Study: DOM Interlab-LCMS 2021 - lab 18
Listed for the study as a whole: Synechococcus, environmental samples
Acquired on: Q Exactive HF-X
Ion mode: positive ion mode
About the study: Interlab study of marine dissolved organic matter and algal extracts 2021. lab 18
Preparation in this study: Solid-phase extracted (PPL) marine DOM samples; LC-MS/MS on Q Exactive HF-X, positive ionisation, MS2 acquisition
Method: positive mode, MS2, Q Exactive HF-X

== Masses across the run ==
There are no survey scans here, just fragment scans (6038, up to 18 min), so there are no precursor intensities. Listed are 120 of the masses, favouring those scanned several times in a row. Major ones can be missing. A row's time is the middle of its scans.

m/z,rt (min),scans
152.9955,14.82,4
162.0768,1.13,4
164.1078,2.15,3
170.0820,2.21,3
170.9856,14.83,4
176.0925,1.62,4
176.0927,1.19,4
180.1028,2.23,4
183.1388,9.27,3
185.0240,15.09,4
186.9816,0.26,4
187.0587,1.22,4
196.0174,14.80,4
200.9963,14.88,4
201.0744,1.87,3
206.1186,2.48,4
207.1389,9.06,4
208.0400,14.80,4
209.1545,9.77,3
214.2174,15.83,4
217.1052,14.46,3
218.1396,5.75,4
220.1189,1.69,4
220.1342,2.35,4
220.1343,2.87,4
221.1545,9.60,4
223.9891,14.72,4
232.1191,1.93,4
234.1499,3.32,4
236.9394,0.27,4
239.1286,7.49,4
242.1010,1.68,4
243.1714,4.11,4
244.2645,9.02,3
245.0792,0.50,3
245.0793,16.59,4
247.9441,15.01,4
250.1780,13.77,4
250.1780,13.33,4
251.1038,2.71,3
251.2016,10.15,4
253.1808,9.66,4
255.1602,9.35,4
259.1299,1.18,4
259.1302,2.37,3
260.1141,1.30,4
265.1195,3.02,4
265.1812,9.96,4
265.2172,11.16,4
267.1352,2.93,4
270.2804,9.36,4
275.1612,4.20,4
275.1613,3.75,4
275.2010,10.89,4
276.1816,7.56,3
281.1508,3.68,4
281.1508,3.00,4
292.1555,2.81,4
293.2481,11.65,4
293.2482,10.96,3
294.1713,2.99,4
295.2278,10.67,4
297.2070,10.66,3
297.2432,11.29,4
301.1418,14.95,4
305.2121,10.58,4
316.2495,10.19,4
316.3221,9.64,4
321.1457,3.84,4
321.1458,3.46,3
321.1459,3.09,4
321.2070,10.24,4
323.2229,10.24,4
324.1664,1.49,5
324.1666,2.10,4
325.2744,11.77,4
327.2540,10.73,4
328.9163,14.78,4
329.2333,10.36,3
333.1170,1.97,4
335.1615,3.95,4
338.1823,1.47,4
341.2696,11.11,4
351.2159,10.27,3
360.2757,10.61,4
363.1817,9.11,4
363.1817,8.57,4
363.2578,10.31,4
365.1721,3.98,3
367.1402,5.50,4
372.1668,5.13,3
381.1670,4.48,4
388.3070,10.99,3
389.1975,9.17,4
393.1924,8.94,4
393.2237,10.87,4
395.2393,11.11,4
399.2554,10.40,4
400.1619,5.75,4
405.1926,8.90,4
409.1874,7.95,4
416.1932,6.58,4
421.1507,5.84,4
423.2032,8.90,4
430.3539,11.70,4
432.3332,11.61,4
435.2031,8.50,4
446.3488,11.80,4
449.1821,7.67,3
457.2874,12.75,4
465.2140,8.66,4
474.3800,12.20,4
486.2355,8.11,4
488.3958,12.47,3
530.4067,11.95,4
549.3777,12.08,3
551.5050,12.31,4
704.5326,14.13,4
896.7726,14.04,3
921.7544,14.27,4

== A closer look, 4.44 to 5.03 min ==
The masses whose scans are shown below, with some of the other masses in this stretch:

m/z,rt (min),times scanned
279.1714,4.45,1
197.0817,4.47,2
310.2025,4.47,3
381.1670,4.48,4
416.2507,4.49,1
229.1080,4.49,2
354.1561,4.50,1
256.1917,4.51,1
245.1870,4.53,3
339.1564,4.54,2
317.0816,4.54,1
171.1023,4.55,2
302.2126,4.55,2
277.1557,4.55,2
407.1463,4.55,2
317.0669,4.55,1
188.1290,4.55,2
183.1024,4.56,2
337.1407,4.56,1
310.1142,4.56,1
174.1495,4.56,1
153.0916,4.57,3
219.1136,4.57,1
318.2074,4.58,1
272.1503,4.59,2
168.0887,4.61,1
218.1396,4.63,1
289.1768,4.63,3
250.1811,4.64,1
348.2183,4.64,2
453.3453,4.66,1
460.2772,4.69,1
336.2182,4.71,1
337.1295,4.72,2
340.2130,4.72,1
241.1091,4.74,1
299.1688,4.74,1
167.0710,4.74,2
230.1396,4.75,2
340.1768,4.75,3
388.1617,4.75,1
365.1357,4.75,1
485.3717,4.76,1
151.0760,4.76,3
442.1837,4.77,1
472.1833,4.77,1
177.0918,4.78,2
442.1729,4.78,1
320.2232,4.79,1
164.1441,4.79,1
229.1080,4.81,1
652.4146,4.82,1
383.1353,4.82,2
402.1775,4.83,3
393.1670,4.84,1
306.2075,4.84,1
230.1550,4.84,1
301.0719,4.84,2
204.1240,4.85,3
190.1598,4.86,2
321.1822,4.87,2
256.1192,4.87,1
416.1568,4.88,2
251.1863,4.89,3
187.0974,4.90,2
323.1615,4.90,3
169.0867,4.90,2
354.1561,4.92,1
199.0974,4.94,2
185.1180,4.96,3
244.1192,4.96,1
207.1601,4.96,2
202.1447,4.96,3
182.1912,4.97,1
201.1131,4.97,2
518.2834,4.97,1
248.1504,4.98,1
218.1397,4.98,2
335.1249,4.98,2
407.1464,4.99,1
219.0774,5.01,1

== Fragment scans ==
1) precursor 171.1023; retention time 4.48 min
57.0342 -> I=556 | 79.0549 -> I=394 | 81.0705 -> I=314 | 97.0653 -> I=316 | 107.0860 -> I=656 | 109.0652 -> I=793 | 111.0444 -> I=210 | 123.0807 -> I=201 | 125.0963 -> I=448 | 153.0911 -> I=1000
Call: The ion is C9H15O3+. Estimated probability 1.00.
Peak assignments:
- 57.0342 C3H5O+
- 79.0549 C6H7+
- 81.0705 C6H9+
- 97.0653 C6H9O+
- 107.0860 C8H11+
- 109.0652 C7H9O+
- 111.0444 C6H7O2+
- 123.0807 C8H11O+
- 125.0963 C8H13O+
- 153.0911 C9H13O2+

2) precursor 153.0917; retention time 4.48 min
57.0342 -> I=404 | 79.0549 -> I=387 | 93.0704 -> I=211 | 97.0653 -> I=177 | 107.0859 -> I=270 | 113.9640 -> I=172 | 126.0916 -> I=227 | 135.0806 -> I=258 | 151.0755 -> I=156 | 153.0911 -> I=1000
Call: The ion is C9H13O2+. Estimated probability 1.00.
Peak assignments:
- 57.0342 C3H5O+
- 79.0549 C6H7+
- 93.0704 C7H9+
- 97.0653 C6H9O+
- 107.0859 C8H11+
- 135.0806 C9H11O+
- 153.0911 C9H13O2+ (precursor)

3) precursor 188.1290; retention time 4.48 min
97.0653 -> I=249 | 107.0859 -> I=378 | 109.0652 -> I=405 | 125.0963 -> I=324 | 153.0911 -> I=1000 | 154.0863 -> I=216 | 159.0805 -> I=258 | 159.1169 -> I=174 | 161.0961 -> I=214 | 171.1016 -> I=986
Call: The ion is C9H18NO3+. Estimated probability 1.00.
Peak assignments:
- 97.0653 C6H9O+
- 107.0859 C8H11+
- 109.0652 C7H9O+
- 125.0963 C8H13O+
- 153.0911 C9H13O2+
- 154.0863 C8H12NO2+
- 171.1016 C9H15O3+

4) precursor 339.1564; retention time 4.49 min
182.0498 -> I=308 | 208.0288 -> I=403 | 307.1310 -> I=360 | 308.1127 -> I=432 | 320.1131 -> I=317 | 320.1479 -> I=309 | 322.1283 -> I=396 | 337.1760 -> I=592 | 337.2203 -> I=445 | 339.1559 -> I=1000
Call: C16H23N2O6+; most likely C16H19NO6 as [M+NH4]+. No structure assigned. Estimated probability 0.84.
Peak assignments:
- 307.1310 C15H19N2O5+
- 308.1127 C15H18NO6+
- 322.1283 C16H20NO6+
- 339.1559 C16H23N2O6+ (precursor)

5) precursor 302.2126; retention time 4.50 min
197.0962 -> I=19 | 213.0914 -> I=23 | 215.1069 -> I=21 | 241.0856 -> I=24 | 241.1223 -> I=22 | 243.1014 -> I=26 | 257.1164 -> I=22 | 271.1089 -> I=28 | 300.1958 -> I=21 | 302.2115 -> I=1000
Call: Best ion formula, uncertain: C19H28NO2+.

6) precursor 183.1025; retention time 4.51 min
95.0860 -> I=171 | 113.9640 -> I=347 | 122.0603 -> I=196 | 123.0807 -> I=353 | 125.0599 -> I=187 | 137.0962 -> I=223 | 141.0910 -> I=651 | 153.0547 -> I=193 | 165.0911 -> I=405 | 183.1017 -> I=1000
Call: C10H15O3+; most likely C10H14O3 as [M+H]+. No structure assigned. Estimated probability 0.74.
Peak assignments:
- 95.0860 C7H11+
- 123.0807 C8H11O+
- 125.0599 C7H9O2+
- 137.0962 C9H13O+
- 141.0910 C8H13O2+
- 153.0547 C8H9O3+
- 165.0911 C10H13O2+
- 183.1017 C10H15O3+ (precursor)

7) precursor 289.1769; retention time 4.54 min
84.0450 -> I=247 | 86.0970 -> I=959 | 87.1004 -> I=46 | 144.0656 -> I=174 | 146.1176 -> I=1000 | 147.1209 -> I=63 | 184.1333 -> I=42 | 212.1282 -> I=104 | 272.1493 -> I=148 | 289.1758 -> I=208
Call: C13H25N2O5+; most likely C13H24N2O5 as [M+H]+. No structure assigned. Estimated probability 1.00. Likely class: Carboxylic acids and derivatives.
Candidates for C13H24N2O5 [M+H]+, with the chance of each:
- 0.13 COC(=O)C(N)CCC(=O)NC(CC(C)C)C(=O)OC (in silico)
- 0.87 other
Peak assignments:
- 84.0450 C4H6NO+
- 86.0970 C5H12N+
- 144.0656 C6H10NO3+
- 146.1176 C7H16NO2+
- 184.1333 C10H18NO2+
- 212.1282 C11H18NO3+
- 272.1493 C13H22NO5+
- 289.1758 C13H25N2O5+ (precursor)

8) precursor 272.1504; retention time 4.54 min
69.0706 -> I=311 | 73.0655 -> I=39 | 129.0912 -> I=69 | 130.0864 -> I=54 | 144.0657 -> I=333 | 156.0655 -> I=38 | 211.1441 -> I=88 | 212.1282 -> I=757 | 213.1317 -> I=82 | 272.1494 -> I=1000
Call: Elutes with scan 7, and the two masses fit one molecule, C13H24N2O5, as [M+H]+ there and [M+H-NH3]+ here. That would make the ion C13H22NO5+.
Peak assignments:
- 69.0706 C5H9+
- 73.0655 C4H9O+
- 129.0912 C7H13O2+
- 130.0864 C6H12NO2+
- 144.0657 C6H10NO3+
- 156.0655 C7H10NO3+
- 212.1282 C11H18NO3+
- 272.1494 C13H22NO5+ (precursor)

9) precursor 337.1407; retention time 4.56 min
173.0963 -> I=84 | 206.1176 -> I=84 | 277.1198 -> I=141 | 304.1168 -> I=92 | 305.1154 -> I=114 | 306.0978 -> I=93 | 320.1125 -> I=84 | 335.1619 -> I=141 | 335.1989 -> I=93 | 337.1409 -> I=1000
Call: Best ion formula, uncertain: C16H21N2O6+. Estimated probability 0.57.
Peak assignments:
- 173.0963 C12H13O+
- 206.1176 C12H16NO2+
- 277.1198 C14H17N2O4+
- 305.1154 C15H17N2O5+
- 306.0978 C15H16NO6+
- 320.1125 C16H18NO6+
- 337.1409 C16H21N2O6+ (precursor)

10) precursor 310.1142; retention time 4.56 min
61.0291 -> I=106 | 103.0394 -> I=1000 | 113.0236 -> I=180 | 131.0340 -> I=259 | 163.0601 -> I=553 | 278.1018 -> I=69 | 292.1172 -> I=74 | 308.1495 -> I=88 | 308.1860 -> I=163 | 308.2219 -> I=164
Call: C11H20NO9+; most likely C11H16O9 as [M+NH4]+. No structure assigned. Estimated probability 0.81.
Peak assignments:
- 61.0291 C2H5O2+
- 103.0394 C4H7O3+
- 113.0236 C5H5O3+
- 131.0340 C5H7O4+
- 163.0601 C6H11O5+

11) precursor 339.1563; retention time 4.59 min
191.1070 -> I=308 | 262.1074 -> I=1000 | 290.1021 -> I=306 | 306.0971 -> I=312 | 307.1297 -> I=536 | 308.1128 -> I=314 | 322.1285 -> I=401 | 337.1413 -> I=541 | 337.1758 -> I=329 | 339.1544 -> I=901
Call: C16H23N2O6+; most likely C16H19NO6 as [M+NH4]+. No structure assigned. Estimated probability 0.83.
Peak assignments:
- 191.1070 C12H15O2+
- 262.1074 C14H16NO4+
- 290.1021 C15H16NO5+
- 307.1297 C15H19N2O5+
- 308.1128 C15H18NO6+
- 322.1285 C16H20NO6+
- 339.1544 C16H23N2O6+ (precursor)

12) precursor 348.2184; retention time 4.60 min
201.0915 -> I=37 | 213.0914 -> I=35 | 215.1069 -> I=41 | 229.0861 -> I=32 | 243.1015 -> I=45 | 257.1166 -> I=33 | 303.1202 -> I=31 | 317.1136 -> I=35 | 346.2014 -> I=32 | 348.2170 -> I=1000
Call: Best ion formula, uncertain: C20H30NO4+.

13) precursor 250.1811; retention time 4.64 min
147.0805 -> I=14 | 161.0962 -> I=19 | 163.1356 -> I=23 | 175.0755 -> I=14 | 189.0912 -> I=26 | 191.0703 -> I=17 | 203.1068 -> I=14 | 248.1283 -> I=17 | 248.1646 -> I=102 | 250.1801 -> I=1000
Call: The ion is C15H24NO2+.

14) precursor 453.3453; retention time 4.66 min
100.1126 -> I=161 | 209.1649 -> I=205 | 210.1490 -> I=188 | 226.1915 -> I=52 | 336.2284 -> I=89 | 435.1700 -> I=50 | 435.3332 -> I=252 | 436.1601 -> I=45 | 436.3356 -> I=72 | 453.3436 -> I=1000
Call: Best ion formula, uncertain: C24H45N4O4+. Estimated probability 0.59.
Peak assignments:
- 100.1126 C6H14N+
- 209.1649 C12H21N2O+
- 210.1490 C12H20NO2+
- 226.1915 C12H24N3O+
- 336.2284 C18H30N3O3+
- 435.3332 C24H43N4O3+
- 453.3436 C24H45N4O4+ (precursor)

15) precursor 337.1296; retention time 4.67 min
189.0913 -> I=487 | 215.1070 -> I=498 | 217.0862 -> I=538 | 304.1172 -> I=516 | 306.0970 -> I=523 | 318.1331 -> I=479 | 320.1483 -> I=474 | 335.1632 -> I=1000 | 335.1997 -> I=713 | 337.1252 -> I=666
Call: C17H21O7+; most likely C17H20O7 as [M+H]+. No structure assigned.

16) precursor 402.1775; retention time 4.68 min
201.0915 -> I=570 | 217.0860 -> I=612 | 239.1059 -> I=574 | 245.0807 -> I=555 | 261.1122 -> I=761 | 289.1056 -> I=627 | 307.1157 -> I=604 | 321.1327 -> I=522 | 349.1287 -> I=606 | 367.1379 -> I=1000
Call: Best ion formula, uncertain: C18H28NO9+. Estimated probability 0.57.
Peak assignments:
- 201.0915 C13H13O2+
- 217.0860 C13H13O3+
- 239.1059 C16H15O2+
- 261.1122 C15H17O4+
- 321.1327 C17H21O6+
- 349.1287 C18H21O7+
- 367.1379 C18H23O8+

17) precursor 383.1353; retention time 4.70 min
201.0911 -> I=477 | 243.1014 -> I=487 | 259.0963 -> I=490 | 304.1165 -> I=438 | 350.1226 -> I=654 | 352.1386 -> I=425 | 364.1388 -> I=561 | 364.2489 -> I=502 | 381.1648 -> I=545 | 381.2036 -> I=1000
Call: Best ion formula, uncertain: C18H23O9+. Estimated probability 0.59.
Peak assignments:
- 201.0911 C13H13O2+
- 243.1014 C15H15O3+
- 259.0963 C15H15O4+
- 304.1165 C13H20O8+•

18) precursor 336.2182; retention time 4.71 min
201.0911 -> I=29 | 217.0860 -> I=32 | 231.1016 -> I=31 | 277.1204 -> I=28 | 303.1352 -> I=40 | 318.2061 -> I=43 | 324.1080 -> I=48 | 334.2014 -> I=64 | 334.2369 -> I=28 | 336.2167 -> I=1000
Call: The ion is C19H30NO4+.

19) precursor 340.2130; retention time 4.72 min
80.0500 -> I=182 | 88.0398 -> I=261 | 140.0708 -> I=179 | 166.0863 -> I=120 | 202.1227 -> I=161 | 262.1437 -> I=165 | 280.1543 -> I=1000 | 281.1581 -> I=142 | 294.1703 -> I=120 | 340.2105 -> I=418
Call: C18H30NO5+; most likely C18H29NO5 as [M+H]+. No structure assigned. Estimated probability 0.83.
Peak assignments:
- 80.0500 C5H6N+
- 88.0398 C3H6NO2+
- 140.0708 C7H10NO2+
- 166.0863 C9H12NO2+
- 262.1437 C15H20NO3+
- 280.1543 C15H22NO4+
- 294.1703 C16H24NO4+
- 340.2105 C18H30NO5+ (precursor)

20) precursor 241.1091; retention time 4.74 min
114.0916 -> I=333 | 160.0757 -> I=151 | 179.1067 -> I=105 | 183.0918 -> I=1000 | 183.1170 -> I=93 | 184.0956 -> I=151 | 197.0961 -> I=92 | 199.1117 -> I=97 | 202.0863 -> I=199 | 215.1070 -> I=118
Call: [M+H]+ of C13H12N4O; best candidate, uncertain: Imazodan, O=C1CCC(c2ccc(-n3ccnc3)cc2)=NN1. Estimated probability 0.56. Likely class: Azoles.
Candidates for C13H12N4O [M+H]+, with the chance of each:
- 0.56 Imazodan, O=C1CCC(c2ccc(-n3ccnc3)cc2)=NN1
- 0.44 other
Peak assignments:
- 160.0757 C10H10NO+
- 183.0918 C12H11N2+
- 202.0863 C10H10N4O+•
- 215.1070 C12H13N3O+•

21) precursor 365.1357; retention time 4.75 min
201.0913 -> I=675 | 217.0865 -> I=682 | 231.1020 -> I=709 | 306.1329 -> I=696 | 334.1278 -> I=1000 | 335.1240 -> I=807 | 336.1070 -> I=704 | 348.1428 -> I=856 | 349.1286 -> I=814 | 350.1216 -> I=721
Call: Likely calcium adduct ion: CaC11H28NO8Na+. Estimated probability 0.71.

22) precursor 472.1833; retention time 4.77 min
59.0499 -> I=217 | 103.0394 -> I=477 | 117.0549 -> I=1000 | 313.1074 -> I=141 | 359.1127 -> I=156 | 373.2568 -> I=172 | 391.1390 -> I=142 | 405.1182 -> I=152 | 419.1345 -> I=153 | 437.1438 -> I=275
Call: Best ion formula, uncertain: C21H30NO11+. Estimated probability 0.81.
Peak assignments:
- 59.0499 C3H7O+
- 103.0394 C4H7O3+
- 117.0549 C5H9O3+
- 313.1074 C18H17O5+
- 359.1127 C19H19O7+
- 391.1390 C20H23O8+
- 405.1182 C20H21O9+
- 419.1345 C21H23O9+
- 437.1438 C21H25O10+

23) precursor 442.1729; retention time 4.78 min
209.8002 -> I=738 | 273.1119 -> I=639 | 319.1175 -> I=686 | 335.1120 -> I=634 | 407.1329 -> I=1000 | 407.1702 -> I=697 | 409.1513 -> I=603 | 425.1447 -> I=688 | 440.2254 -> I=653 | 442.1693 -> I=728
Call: Best ion formula, uncertain: C20H28NO10+. Estimated probability 0.57.
Peak assignments:
- 273.1119 C16H17O4+
- 319.1175 C17H19O6+
- 335.1120 C17H19O7+
- 407.1329 C20H23O9+
- 425.1447 C20H25O10+
- 442.1693 C20H28NO10+ (precursor)

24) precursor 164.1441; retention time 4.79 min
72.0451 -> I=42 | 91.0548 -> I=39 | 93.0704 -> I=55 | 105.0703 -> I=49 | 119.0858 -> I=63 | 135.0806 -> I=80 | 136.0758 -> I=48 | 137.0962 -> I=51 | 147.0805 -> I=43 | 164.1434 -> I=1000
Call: C11H18N+; most likely C11H17N as [M+H]+. No structure assigned.

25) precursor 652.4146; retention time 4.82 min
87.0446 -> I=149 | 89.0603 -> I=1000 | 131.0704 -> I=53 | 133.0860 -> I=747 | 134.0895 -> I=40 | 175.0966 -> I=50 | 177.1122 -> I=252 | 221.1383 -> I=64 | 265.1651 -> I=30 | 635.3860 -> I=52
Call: Tentative: HO-PEG14-OH (C28H58O15, [M+NH4]+), OCCOCCOCCOCCOCCOCCOCCOCCOCCOCCOCCOCCOCCOCCO, or a close isomer.
Peak assignments:
- 87.0446 C4H7O2+
- 89.0603 C4H9O2+
- 131.0704 C6H11O3+
- 133.0860 C6H13O3+
- 175.0966 C8H15O4+
- 177.1122 C8H17O4+
- 221.1383 C10H21O5+
- 635.3860 C28H59O15+

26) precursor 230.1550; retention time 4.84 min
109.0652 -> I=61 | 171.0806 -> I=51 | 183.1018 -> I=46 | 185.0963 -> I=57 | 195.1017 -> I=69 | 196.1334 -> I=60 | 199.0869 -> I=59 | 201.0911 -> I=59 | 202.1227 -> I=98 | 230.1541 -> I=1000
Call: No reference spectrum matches. Formula: undetermined. Precursor loses C2H4 to 202.1227, C2H7N to 185.0963, C3H9N to 171.0806.

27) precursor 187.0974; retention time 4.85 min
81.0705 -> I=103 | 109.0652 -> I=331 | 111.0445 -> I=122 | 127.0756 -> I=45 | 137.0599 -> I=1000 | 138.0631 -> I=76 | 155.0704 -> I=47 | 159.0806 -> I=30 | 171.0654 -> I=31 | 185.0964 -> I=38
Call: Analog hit: 2,6-Dimethoxy-4-methylphenol | COc1cc(C)cc(OC)c1O | [M+H]+ | delta +18.0106 | +H2O. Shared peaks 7, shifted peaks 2. That gives C9H15O4+. The link is tentative.
Peak assignments:
- 81.0705 C6H9+
- 109.0652 C7H9O+
- 127.0756 C7H11O2+
- 137.0599 C8H9O2+
- 155.0704 C8H11O3+

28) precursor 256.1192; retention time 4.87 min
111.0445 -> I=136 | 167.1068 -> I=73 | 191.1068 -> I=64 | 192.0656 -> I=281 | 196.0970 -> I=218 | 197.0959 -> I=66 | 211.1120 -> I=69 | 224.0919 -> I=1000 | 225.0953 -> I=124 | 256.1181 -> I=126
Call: C12H18NO5+; most likely C12H17NO5 as [M+H]+. No structure assigned. Estimated probability 0.96.
Peak assignments:
- 111.0445 C6H7O2+
- 167.1068 C10H15O2+
- 192.0656 C10H10NO3+
- 196.0970 C10H14NO3+
- 224.0919 C11H14NO4+
- 256.1181 C12H18NO5+ (precursor)

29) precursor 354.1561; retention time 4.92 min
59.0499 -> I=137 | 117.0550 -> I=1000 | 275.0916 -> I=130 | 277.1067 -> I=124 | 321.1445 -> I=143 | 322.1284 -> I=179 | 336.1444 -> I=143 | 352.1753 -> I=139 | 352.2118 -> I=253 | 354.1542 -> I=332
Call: Best ion formula, uncertain: C17H24NO7+. Estimated probability 0.84.
Candidates for C17H20O7 [M+NH4]+, with the chance of each:
- 0.18 Apressin (sesquiterpene), C=C1C(=O)OC2C1CC(OC(C)=O)C(C)(O)C13C=CC(C)(OO1)C23
- 0.82 other
Peak assignments:
- 59.0499 C3H7O+
- 117.0550 C5H9O3+
- 275.0916 C15H15O5+
- 277.1067 C15H17O5+
- 322.1284 C16H20NO6+
- 336.1444 C17H22NO6+
- 354.1542 C17H24NO7+ (precursor)

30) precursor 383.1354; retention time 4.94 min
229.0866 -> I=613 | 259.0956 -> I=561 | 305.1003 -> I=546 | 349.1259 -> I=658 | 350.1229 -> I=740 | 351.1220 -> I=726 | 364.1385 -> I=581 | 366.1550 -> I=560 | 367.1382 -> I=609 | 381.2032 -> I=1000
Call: Best ion formula, uncertain: C18H23O9+. Estimated probability 0.57.
Peak assignments:
- 229.0866 C14H13O3+
- 259.0956 C15H15O4+

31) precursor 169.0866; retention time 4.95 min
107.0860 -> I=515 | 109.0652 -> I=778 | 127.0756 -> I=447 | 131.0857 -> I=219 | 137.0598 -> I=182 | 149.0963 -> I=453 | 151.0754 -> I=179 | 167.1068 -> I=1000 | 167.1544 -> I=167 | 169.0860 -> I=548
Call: C9H13O3+; most likely C9H12O3 as [M+H]+. No structure assigned. Estimated probability 0.94.
Peak assignments:
- 107.0860 C8H11+
- 109.0652 C7H9O+
- 127.0756 C7H11O2+
- 137.0598 C8H9O2+
- 151.0754 C9H11O2+
- 169.0860 C9H13O3+ (precursor)

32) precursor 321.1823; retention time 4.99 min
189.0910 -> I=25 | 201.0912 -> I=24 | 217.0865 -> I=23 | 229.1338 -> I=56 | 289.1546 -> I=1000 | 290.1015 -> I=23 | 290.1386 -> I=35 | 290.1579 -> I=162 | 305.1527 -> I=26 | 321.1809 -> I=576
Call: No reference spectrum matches. Tentative formulas, best first: C17H25N2O4+ 0.21. Precursor loses CH4O to 289.1546.

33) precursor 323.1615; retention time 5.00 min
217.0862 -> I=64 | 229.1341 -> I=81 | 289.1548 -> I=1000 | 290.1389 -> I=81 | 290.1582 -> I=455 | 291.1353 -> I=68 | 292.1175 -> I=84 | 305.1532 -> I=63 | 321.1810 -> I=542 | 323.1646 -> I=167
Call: Best ion formula, uncertain: C16H23N2O5+.

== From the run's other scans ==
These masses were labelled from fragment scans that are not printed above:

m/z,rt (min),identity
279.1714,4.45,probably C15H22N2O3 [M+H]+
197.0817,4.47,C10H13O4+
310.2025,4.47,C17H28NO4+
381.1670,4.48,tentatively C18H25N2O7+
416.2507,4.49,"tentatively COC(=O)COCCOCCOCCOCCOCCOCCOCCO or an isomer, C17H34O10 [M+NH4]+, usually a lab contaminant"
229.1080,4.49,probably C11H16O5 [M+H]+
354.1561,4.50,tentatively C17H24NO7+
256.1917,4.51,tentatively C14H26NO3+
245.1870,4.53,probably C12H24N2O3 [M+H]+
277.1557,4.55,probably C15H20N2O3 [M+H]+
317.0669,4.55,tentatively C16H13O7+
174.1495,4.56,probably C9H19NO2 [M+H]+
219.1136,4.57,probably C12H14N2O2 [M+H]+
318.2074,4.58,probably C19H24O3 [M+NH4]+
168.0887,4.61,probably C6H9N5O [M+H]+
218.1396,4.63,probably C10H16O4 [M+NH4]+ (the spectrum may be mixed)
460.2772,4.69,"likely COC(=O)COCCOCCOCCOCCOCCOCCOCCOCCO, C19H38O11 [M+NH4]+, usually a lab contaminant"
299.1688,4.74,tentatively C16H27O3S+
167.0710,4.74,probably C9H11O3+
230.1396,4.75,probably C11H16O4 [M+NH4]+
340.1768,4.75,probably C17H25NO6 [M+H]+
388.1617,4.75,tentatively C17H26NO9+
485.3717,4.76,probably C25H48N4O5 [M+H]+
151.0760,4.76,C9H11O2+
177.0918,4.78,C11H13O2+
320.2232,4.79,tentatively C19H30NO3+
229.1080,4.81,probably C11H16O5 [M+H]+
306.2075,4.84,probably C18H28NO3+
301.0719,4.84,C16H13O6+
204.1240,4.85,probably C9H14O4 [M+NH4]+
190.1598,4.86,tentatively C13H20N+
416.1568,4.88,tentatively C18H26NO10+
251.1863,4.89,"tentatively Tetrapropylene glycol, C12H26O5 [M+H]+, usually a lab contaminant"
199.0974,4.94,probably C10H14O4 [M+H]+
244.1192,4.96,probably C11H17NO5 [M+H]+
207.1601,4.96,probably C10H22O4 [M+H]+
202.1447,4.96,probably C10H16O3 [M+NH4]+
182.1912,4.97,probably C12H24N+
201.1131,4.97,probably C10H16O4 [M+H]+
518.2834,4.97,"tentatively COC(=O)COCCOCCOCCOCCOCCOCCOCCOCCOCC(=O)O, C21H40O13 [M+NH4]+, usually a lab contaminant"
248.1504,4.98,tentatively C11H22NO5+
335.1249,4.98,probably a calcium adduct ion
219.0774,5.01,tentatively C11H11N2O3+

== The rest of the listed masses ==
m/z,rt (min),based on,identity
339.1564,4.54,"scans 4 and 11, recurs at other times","probably C16H19NO6 [M+NH4]+ (perhaps background, or a peak's tail)"
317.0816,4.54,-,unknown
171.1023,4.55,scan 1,C9H15O3+
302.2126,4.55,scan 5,tentatively C19H28NO2+
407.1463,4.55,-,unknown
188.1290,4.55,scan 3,C9H18NO3+
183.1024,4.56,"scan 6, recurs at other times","probably C10H14O3 [M+H]+ (perhaps background, or a peak's tail)"
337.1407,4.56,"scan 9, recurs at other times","tentatively C16H21N2O6+ (perhaps background, or a peak's tail)"
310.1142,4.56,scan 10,probably C11H16O9 [M+NH4]+
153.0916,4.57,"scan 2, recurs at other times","C9H13O2+ (perhaps background, or a peak's tail)"
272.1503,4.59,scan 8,probably C13H21NO5 [M+H]+
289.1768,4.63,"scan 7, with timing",probably [M+NH4]+ of the molecule that gives 272.1503 (C13H21NO5)
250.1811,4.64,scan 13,probably C15H24NO2+
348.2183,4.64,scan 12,tentatively C20H30NO4+
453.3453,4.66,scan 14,tentatively C24H45N4O4+
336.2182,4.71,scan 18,probably C19H30NO4+
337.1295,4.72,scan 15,probably C17H20O7 [M+H]+
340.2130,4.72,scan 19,probably C18H29NO5 [M+H]+
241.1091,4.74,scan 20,"tentatively Imazodan, C13H12N4O [M+H]+"
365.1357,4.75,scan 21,probably a calcium adduct ion
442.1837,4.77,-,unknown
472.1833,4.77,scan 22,tentatively C21H30NO11+
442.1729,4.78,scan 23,tentatively C20H28NO10+
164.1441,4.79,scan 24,probably C11H17N [M+H]+
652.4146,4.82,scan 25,"tentatively HO-PEG14-OH or an isomer, C28H58O15 [M+NH4]+, usually a lab contaminant"
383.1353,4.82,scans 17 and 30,tentatively C18H23O9+
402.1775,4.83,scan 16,tentatively C18H28NO9+
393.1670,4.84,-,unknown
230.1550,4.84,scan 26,unknown
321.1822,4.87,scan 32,unknown
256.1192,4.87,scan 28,probably C12H17NO5 [M+H]+
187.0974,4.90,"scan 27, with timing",probably [M+H]+ of the molecule that gives 204.1240 (C9H14O4)
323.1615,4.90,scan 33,tentatively C16H23N2O5+
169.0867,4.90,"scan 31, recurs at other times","probably C9H12O3 [M+H]+ (perhaps background, or a peak's tail)"
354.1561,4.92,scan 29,tentatively C17H24NO7+
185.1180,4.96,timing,probably [M+H]+ of the molecule that gives 202.1447 (C10H16O3)
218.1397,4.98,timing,probably [M+NH4]+ of the molecule that gives 201.1131 (C10H16O4)
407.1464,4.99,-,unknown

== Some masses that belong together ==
- At 4.59 min, 2 masses probably come from one molecule, C13H21NO5: 272.1503 [M+H]+ and 289.1768 [M+NH4]+.
- At 4.85 min, 2 masses probably come from one molecule, C9H14O4: 204.1240 [M+NH4]+ and 187.0974 [M+H]+.
- At 4.96 min, 2 masses probably come from one molecule, C10H16O3: 202.1447 [M+NH4]+ and 185.1180 [M+H]+.
- At 4.97 min, 2 masses probably come from one molecule, C10H16O4: 201.1131 [M+H]+ and 218.1397 [M+NH4]+.